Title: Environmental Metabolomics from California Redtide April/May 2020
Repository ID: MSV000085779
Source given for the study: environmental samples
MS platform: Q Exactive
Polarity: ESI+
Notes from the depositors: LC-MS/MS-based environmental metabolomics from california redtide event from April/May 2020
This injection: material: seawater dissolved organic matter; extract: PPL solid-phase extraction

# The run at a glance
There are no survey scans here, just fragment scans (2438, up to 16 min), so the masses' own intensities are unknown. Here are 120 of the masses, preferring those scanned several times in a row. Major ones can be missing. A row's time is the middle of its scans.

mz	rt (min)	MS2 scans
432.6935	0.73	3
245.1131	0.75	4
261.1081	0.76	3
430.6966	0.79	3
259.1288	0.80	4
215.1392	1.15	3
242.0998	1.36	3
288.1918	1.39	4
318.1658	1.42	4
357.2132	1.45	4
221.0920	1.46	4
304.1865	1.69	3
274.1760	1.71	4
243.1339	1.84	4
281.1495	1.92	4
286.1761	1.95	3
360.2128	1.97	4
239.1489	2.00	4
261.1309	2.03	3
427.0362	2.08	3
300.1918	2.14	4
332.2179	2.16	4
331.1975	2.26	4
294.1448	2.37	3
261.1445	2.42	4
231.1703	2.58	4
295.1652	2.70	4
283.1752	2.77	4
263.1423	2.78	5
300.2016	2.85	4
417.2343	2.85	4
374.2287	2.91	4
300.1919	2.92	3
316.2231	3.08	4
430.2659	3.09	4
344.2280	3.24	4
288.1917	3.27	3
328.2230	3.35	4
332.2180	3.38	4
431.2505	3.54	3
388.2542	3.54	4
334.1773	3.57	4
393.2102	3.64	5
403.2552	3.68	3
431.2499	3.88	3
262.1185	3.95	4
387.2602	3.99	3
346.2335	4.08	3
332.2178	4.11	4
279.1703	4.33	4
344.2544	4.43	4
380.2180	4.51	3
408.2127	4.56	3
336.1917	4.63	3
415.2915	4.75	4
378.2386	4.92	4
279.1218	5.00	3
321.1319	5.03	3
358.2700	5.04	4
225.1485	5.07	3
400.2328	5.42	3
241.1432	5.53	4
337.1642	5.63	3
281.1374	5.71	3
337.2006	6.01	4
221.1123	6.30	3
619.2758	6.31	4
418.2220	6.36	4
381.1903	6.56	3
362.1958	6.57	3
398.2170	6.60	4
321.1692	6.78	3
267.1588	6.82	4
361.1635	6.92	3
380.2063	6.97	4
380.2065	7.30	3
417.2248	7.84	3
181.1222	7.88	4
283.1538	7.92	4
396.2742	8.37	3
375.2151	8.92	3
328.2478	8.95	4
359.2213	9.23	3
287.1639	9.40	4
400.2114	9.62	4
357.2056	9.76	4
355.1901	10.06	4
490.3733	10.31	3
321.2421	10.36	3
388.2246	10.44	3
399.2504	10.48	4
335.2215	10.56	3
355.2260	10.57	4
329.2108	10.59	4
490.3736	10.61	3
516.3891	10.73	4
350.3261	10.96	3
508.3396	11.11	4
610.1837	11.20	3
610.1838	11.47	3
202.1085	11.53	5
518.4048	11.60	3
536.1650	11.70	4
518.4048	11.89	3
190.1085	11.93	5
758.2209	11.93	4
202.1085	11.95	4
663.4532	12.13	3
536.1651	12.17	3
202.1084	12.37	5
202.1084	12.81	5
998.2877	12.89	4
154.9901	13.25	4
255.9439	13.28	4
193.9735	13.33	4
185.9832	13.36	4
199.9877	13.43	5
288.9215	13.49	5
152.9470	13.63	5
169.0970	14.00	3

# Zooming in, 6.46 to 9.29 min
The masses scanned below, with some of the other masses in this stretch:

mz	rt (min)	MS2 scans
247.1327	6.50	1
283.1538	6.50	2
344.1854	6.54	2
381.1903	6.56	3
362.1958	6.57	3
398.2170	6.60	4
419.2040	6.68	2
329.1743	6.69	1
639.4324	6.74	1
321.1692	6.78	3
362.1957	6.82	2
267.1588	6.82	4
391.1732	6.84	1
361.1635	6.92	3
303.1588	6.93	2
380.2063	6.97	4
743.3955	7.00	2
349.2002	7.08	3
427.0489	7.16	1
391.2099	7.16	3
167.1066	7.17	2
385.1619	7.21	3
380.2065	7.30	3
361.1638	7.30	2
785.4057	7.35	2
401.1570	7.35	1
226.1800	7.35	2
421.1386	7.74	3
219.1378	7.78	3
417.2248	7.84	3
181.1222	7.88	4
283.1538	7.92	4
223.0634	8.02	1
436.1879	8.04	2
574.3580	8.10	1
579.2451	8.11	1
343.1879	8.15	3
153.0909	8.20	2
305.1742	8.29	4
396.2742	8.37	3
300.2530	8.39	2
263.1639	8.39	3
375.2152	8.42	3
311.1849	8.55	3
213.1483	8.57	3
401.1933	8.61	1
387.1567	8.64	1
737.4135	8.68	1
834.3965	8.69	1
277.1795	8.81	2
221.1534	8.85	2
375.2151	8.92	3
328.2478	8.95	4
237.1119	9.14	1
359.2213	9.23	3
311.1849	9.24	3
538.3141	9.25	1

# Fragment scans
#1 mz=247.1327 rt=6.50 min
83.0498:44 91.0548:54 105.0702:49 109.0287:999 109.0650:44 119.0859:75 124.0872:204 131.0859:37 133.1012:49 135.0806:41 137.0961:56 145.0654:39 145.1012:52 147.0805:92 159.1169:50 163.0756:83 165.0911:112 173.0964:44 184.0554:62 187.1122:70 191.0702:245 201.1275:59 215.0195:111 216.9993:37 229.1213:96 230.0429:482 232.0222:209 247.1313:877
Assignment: Precursor loses C4H8 to 191.0702. Low-mass fragments fit 145.1012 C11H13+, 137.0961 C9H13O+, 124.0872 C6H10N3+, 119.0859 C9H11+, 109.0287 C6H5O2+, 91.0548 C7H7+.

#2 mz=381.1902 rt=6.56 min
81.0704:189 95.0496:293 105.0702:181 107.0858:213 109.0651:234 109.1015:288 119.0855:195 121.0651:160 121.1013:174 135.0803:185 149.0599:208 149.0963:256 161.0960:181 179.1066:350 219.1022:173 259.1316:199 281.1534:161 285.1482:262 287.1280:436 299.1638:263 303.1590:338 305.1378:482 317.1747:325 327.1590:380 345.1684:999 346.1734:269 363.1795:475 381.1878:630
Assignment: Precursor loses H2O to 363.1795, 3 H2O to 327.1590, CH2O2 + H2O to 317.1747. Low-mass fragments fit 149.0963 C10H13O+, 121.1013 C9H13+, 121.0651 C8H9O+, 119.0855 C9H11+, 109.1015 C8H13+, 109.0651 C7H9O+, 107.0858 C8H11+, 105.0702 C8H9+, 95.0496 C6H7O+, 81.0704 C6H9+.

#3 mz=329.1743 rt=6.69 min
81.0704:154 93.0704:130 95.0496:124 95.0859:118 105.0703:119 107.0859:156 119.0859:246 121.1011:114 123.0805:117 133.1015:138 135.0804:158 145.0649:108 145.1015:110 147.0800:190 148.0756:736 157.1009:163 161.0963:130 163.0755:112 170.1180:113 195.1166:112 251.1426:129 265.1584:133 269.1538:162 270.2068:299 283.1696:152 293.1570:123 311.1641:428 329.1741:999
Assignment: Composition C20H25O4+; not identified further.
Peak formulas, by exact mass:
  81.0704: C6H9+
  93.0704: C7H9+
  95.0496: C6H7O+
  95.0859: C7H11+
  105.0703: C8H9+
  107.0859: C8H11+
  119.0859: C9H11+
  121.1011: C9H13+
  123.0805: C8H11O+
  133.1015: C10H13+
  135.0804: C9H11O+
  145.0649: C10H9O+
  145.1015: C11H13+
  147.0800: C10H11O+
  157.1009: C12H13+
  161.0963: C11H13O+
  163.0755: C10H11O2+
  195.1166: C15H15+
  251.1426: C18H19O+ loss of C2H6O3
  265.1584: C19H21O+ loss of CH2O2 + H2O
  269.1538: C18H21O2+ loss of C2H4O2
  283.1696: C19H23O2+ loss of CH2O2
  311.1641: C20H23O3+ loss of H2O
  329.1741: C20H25O4+ precursor

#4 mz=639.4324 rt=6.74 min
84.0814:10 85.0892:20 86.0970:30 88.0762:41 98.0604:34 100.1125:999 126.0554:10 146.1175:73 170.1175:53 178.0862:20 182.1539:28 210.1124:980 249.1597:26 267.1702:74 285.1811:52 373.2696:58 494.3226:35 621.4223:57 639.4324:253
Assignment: Ion C33H59N4O8+, likely [M+H]+ of C33H58N4O8; structure open. Likely class: Peptidomimetics.
Peak formulas, by exact mass:
  88.0762: C4H10NO+
  100.1125: C6H14N+
  146.1175: C7H16NO2+
  170.1175: C9H16NO2+
  210.1124: C11H16NO3+
  267.1702: C14H23N2O3+
  285.1811: C14H25N2O4+
  373.2696: C19H37N2O5+
  621.4223: C33H57N4O7+ loss of H2O
  639.4324: C33H59N4O8+ precursor
Ranked candidates for C33H58N4O8 [M+H]+:
  Sporidesmolide-I, CC(C)CC1N=C(O)C(C(C)C)N=C(O)C(C(C)C)OC(=O)C(CC(C)C)N(C)C(=O)C(C(C)C)N=C(O)C(C(C)C)OC1=O: 0.09
  CC(C)CC1NC(=O)C(C(C)C)NC(=O)CC(C)COC(=O)C(CC(C)C)N(C)C(=O)C(C(C)C)NC(=O)C(C(C)C)OC1=O: 0.07
  not listed: 0.84

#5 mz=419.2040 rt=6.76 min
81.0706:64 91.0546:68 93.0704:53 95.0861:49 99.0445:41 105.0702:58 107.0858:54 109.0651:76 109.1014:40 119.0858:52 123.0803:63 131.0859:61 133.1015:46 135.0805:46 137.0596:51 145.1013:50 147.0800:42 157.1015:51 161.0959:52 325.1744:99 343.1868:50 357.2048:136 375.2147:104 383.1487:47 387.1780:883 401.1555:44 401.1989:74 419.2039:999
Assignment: Ion C21H32NaO7+, likely [M+Na]+ of C21H32O7; structure open.
Peak formulas, by exact mass:
  81.0706: C6H9+
  91.0546: C7H7+
  93.0704: C7H9+
  95.0861: C7H11+
  99.0445: C5H7O2+
  105.0702: C8H9+
  107.0858: C8H11+
  109.0651: C7H9O+
  109.1014: C8H13+
  119.0858: C9H11+
  123.0803: C8H11O+
  131.0859: C10H11+
  133.1015: C10H13+
  135.0805: C9H11O+
  137.0596: C8H9O2+
  145.1013: C11H13+
  147.0800: C10H11O+
  157.1015: C12H13+
  161.0959: C11H13O+
  357.2048: C20H30NaO4+ loss of CH2O3
  375.2147: C20H32NaO5+ loss of CO2
  387.1780: C20H28NaO6+ loss of CH4O
  419.2039: C21H32NaO7+ precursor

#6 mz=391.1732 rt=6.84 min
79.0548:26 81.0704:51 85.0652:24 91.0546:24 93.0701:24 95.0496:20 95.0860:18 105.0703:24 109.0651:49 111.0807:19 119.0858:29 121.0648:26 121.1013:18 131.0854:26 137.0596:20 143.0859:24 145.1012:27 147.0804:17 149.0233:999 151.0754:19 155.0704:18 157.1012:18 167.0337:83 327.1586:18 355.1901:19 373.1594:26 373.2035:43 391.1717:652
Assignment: Tentative formulas, best first: C21H27O7+ 0.55; C14H32O10P+ 0.27. If right, neutral C21H26O7, [M+H]+. Assuming C21H27O7+: peaks explained: 167.0337 C8H7O4+, 149.0233 C8H5O3+, 109.0651 C7H9O+, 81.0704 C6H9+.

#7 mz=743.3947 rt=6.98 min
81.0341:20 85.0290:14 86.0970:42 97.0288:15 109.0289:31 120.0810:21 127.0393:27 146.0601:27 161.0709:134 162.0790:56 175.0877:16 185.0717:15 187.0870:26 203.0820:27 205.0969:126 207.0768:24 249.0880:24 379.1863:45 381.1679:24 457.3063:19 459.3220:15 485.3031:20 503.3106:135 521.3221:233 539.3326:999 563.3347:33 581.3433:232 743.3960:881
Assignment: Tentative formulas, best first: C36H59N2O14+ 0.23. Precursor loses C6H10O5 to 581.3433.

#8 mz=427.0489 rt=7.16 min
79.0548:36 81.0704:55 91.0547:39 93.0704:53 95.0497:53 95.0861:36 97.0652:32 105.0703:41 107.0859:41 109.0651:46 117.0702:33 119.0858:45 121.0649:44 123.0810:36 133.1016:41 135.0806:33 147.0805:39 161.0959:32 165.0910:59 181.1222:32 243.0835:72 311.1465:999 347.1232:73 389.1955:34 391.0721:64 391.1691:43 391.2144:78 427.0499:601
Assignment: Low-mass fragments fit 95.0497 C6H7O+, 93.0704 C7H9+, 81.0704 C6H9+.

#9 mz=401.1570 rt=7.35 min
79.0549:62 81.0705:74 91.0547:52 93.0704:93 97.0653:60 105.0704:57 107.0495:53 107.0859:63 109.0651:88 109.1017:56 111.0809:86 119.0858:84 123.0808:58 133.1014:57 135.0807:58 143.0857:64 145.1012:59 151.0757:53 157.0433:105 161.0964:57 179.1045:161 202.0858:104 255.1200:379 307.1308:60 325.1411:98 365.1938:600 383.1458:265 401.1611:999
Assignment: Low-mass fragments fit 145.1012 C11H13+, 143.0857 C11H11+, 135.0807 C9H11O+, 133.1014 C10H13+, 123.0808 C8H11O+, 119.0858 C9H11+, 111.0809 C7H11O+, 109.1017 C8H13+, 109.0651 C7H9O+, 107.0859 C8H11+, 107.0495 C7H7O+, 105.0704 C8H9+, 97.0653 C6H9O+, 93.0704 C7H9+, 91.0547 C7H7+, 81.0705 C6H9+, 79.0549 C6H7+.

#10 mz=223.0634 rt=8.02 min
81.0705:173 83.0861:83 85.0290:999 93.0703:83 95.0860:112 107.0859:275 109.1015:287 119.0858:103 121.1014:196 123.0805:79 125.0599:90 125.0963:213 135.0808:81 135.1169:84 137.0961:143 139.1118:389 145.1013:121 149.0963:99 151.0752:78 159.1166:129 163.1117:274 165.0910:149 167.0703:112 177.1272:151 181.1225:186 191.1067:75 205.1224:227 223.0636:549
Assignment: Low-mass fragments fit 135.0808 C9H11O+, 125.0963 C8H13O+, 119.0858 C9H11+, 107.0859 C8H11+, 95.0860 C7H11+, 93.0703 C7H9+, 85.0290 C4H5O2+, 83.0861 C6H11+, 81.0705 C6H9+.

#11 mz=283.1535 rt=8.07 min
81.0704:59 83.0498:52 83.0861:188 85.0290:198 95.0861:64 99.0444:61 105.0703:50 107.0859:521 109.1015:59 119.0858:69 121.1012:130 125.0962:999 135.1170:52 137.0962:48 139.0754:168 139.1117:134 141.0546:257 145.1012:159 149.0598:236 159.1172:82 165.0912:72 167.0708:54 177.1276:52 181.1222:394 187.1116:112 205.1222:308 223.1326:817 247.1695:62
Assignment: Ion C15H23O5+, likely [M+H]+ of C15H22O5; structure open.
Peak formulas, by exact mass:
  81.0704: C6H9+
  83.0498: C5H7O+
  83.0861: C6H11+
  85.0290: C4H5O2+
  95.0861: C7H11+
  99.0444: C5H7O2+
  105.0703: C8H9+
  107.0859: C8H11+
  109.1015: C8H13+
  119.0858: C9H11+
  121.1012: C9H13+
  125.0962: C8H13O+
  135.1170: C10H15+
  137.0962: C9H13O+
  139.0754: C8H11O2+
  139.1117: C9H15O+
  141.0546: C7H9O3+
  145.1012: C11H13+
  149.0598: C9H9O2+
  159.1172: C12H15+
  165.0912: C10H13O2+
  167.0708: C9H11O3+
  177.1276: C12H17O+
  181.1222: C11H17O2+
  187.1116: C13H15O+
  205.1222: C13H17O2+ loss of C2H6O3
  223.1326: C13H19O3+ loss of C2H4O2

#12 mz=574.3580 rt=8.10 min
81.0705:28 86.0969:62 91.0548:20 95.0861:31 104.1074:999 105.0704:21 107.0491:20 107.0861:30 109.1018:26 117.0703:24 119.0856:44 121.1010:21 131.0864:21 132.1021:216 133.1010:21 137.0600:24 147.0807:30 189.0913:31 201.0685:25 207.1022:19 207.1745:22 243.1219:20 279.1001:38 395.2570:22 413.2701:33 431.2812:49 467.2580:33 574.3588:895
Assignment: Best ion formula, uncertain: C30H48N5O6+. This spectrum alone may not be enough to confirm it.
Peak formulas, by exact mass:
  86.0969: C5H12N+
  104.1074: C5H14NO+
  119.0856: C9H11+
  132.1021: C6H14NO2+
  574.3588: C30H48N5O6+ precursor

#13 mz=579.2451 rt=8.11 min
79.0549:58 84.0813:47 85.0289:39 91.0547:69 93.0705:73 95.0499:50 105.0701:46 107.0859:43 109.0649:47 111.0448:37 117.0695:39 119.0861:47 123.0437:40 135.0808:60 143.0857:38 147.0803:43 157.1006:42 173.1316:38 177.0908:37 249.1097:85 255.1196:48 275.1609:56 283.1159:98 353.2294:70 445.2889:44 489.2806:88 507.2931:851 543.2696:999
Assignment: Precursor loses HCl to 543.2696. Low-mass fragments fit 135.0808 C9H11O+, 95.0499 C6H7O+, 93.0705 C7H9+, 91.0547 C7H7+, 79.0549 C6H7+.

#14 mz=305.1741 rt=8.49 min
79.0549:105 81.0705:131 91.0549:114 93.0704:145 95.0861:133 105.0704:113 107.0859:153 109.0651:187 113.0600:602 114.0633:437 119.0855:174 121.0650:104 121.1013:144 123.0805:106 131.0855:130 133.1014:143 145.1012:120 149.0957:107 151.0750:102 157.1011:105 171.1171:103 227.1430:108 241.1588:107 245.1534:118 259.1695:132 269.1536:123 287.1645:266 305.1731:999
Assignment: Precursor loses H2O to 287.1645, 2 H2O to 269.1536, CH2O2 to 259.1695, C2H4O2 to 245.1534. Low-mass fragments fit 171.1171 C13H15+, 157.1011 C12H13+, 145.1012 C11H13+, 133.1014 C10H13+, 131.0855 C10H11+, 123.0805 C8H11O+, 121.1013 C9H13+, 121.0650 C8H9O+, 119.0855 C9H11+, 113.0600 C6H9O2+, 109.0651 C7H9O+, 107.0859 C8H11+, 105.0704 C8H9+, 95.0861 C7H11+, 93.0704 C7H9+, 91.0549 C7H7+, 81.0705 C6H9+, 79.0549 C6H7+.

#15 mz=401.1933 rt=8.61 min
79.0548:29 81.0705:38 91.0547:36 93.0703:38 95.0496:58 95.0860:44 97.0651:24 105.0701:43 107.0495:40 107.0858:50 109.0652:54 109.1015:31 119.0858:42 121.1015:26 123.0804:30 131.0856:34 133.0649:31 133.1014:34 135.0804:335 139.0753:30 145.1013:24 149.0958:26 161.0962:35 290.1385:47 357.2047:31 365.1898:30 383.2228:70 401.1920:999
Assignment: Ion C21H30NaO6+, likely [M+Na]+ of C21H30O6; structure open. This ion alone may not settle the call.
Peak formulas, by exact mass:
  79.0548: C6H7+
  81.0705: C6H9+
  91.0547: C7H7+
  93.0703: C7H9+
  95.0496: C6H7O+
  95.0860: C7H11+
  97.0651: C6H9O+
  105.0701: C8H9+
  107.0495: C7H7O+
  107.0858: C8H11+
  109.0652: C7H9O+
  109.1015: C8H13+
  119.0858: C9H11+
  121.1015: C9H13+
  123.0804: C8H11O+
  131.0856: C10H11+
  133.0649: C9H9O+
  133.1014: C10H13+
  135.0804: C9H11O+
  139.0753: C8H11O2+
  145.1013: C11H13+
  149.0958: C10H13O+
  161.0962: C11H13O+
  357.2047: C20H30NaO4+ loss of CO2
  401.1920: C21H30NaO6+ precursor

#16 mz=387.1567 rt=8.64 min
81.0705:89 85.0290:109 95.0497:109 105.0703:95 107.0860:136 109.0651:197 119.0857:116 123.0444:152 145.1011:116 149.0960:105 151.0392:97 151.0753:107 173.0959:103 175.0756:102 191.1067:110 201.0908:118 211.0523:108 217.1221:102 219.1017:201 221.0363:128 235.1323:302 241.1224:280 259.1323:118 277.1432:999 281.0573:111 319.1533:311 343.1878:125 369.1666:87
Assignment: Tentative formulas, best first: C18H28O7P+ 0.38. Low-mass fragments fit 145.1011 C11H13+, 123.0444 C7H7O2+, 119.0857 C9H11+, 109.0651 C7H9O+, 107.0860 C8H11+, 105.0703 C8H9+, 95.0497 C6H7O+, 85.0290 C4H5O2+, 81.0705 C6H9+.

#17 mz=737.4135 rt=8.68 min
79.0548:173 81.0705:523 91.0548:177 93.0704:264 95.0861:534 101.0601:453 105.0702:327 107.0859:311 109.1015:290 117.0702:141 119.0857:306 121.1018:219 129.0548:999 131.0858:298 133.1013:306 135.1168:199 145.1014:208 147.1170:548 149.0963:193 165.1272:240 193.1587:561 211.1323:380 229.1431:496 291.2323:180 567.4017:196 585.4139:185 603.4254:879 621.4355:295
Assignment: Low-mass fragments fit 149.0963 C10H13O+, 147.1170 C11H15+, 145.1014 C11H13+, 135.1168 C10H15+, 133.1013 C10H13+, 131.0858 C10H11+, 129.0548 C6H9O3+, 121.1018 C9H13+, 119.0857 C9H11+, 117.0702 C9H9+, 109.1015 C8H13+, 107.0859 C8H11+, 105.0702 C8H9+, 101.0601 C5H9O2+, 95.0861 C7H11+, 93.0704 C7H9+, 91.0548 C7H7+, 81.0705 C6H9+, 79.0548 C6H7+.

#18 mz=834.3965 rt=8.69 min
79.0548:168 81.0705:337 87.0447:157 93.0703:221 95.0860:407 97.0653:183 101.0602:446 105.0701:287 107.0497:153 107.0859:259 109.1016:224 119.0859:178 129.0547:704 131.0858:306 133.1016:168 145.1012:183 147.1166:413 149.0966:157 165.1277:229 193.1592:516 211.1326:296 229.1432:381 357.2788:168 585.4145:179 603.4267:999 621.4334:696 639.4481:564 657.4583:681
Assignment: Low-mass fragments fit 165.1277 C11H17O+, 149.0966 C10H13O+, 147.1166 C11H15+, 145.1012 C11H13+, 133.1016 C10H13+, 131.0858 C10H11+, 129.0547 C6H9O3+, 119.0859 C9H11+, 109.1016 C8H13+, 107.0859 C8H11+, 107.0497 C7H7O+, 105.0701 C8H9+, 101.0602 C5H9O2+, 97.0653 C6H9O+, 95.0860 C7H11+, 93.0703 C7H9+, 87.0447 C4H7O2+, 81.0705 C6H9+, 79.0548 C6H7+.

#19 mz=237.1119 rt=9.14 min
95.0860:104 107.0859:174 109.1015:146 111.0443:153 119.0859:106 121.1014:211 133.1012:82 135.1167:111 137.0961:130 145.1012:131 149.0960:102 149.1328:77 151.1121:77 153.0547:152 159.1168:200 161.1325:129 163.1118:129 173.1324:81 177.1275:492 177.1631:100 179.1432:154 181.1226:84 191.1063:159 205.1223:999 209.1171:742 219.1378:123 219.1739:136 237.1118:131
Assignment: Composition C13H17O4+; not identified further.
Peak formulas, by exact mass:
  95.0860: C7H11+
  107.0859: C8H11+
  109.1015: C8H13+
  111.0443: C6H7O2+
  119.0859: C9H11+
  121.1014: C9H13+
  133.1012: C10H13+
  135.1167: C10H15+
  137.0961: C9H13O+
  145.1012: C11H13+ loss of C2H4O4
  149.0960: C10H13O+ loss of C3H4O3
  149.1328: C11H17+ loss of C2O4
  151.1121: C10H15O+ loss of C3H2O3
  153.0547: C8H9O3+ loss of C5H8O
  159.1168: C12H15+ loss of CH2O4
  163.1118: C11H15O+ loss of C2H2O3
  181.1226: C11H17O2+ loss of C2O2
  191.1063: C12H15O2+ loss of CH2O2
  209.1171: C12H17O3+ loss of CO
  237.1118: C13H17O4+ precursor

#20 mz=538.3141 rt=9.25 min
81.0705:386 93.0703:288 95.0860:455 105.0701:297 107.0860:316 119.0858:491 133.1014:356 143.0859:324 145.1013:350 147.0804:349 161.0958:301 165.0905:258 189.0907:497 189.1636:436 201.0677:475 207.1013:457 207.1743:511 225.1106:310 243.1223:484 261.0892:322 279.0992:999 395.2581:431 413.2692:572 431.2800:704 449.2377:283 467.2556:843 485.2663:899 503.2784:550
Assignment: Tentative formulas, best first: C25H49NO9P+ 0.51. If right, neutral C25H48NO9P, [M+H]+. Assuming C25H49NO9P+: assigned product ions: 503.2784 C25H44O8P+, 485.2663 C25H42O7P+, 467.2556 C25H40O6P+, 279.0992 C11H20O6P+, 261.0892 C11H18O5P+, 243.1223 C12H19O5+, 207.1743 C14H23O+, 207.1013 C12H15O3+, 201.0677 C9H14O3P+, 189.1636 C14H21+, 189.0907 C12H13O2+, 165.0905 C10H13O2+, 161.0958 C11H13O+, 147.0804 C10H11O+, 145.1013 C11H13+, 143.0859 C11H11+, 133.1014 C10H13+, 119.0858 C9H11+, 107.0860 C8H11+, 105.0701 C8H9+, 95.0860 C7H11+, 93.0703 C7H9+, 81.0705 C6H9+. Precursor loses H2O + NH3 to 503.2784.

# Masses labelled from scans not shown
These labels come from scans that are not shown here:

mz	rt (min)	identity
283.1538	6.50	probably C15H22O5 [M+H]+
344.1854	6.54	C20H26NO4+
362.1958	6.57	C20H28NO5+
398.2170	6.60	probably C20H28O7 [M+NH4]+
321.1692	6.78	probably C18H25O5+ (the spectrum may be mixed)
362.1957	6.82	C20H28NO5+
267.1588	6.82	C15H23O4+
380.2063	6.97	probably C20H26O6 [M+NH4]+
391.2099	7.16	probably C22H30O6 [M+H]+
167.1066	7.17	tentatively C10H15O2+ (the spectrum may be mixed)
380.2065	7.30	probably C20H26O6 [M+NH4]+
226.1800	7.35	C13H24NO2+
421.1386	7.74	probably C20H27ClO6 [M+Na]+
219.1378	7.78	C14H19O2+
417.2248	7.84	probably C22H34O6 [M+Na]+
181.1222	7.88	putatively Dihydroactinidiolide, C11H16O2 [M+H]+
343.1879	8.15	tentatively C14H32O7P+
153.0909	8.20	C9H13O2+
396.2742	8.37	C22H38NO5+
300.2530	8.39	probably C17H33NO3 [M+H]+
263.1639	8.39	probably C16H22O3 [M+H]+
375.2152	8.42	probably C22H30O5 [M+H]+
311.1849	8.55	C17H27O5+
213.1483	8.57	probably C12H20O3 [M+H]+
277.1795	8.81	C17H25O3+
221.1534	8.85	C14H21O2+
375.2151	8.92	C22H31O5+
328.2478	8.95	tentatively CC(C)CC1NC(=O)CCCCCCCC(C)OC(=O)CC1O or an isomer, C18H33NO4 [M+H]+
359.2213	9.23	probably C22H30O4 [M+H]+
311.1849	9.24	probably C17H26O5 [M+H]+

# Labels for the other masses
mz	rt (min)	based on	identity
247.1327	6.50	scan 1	unassigned
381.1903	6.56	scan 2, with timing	probably [M+H]+ of the molecule that gives 398.2170 (C20H28O7)
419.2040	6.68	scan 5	probably C21H32O7 [M+Na]+
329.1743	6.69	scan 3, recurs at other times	C20H25O4+ (perhaps background, or a peak's tail)
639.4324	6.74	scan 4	probably C33H58N4O8 [M+H]+
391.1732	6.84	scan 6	unassigned
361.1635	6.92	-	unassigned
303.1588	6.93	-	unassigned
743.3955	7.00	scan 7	unassigned
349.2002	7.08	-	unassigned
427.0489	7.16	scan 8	unassigned
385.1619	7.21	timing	probably [M+Na]+ of the molecule that gives 380.2065 (C20H26O6)
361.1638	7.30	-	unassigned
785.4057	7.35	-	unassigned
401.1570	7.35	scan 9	unassigned
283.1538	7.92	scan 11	probably C15H22O5 [M+H]+
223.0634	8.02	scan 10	unassigned
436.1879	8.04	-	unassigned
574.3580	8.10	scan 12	tentatively C30H48N5O6+
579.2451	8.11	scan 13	unassigned
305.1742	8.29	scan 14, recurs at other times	unassigned (perhaps background, or a peak's tail)
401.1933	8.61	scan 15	probably C21H30O6 [M+Na]+
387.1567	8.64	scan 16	unassigned
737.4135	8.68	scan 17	unassigned
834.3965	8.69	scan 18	unassigned
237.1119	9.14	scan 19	C13H17O4+
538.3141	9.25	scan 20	unassigned

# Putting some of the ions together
- At 6.60 min, 2 masses probably come from one molecule, C20H28O7: 398.2170 [M+NH4]+ and 381.1903 [M+H]+.
- At 7.30 min, 2 masses probably come from one molecule, C20H26O6: 380.2065 [M+NH4]+ and 385.1619 [M+Na]+.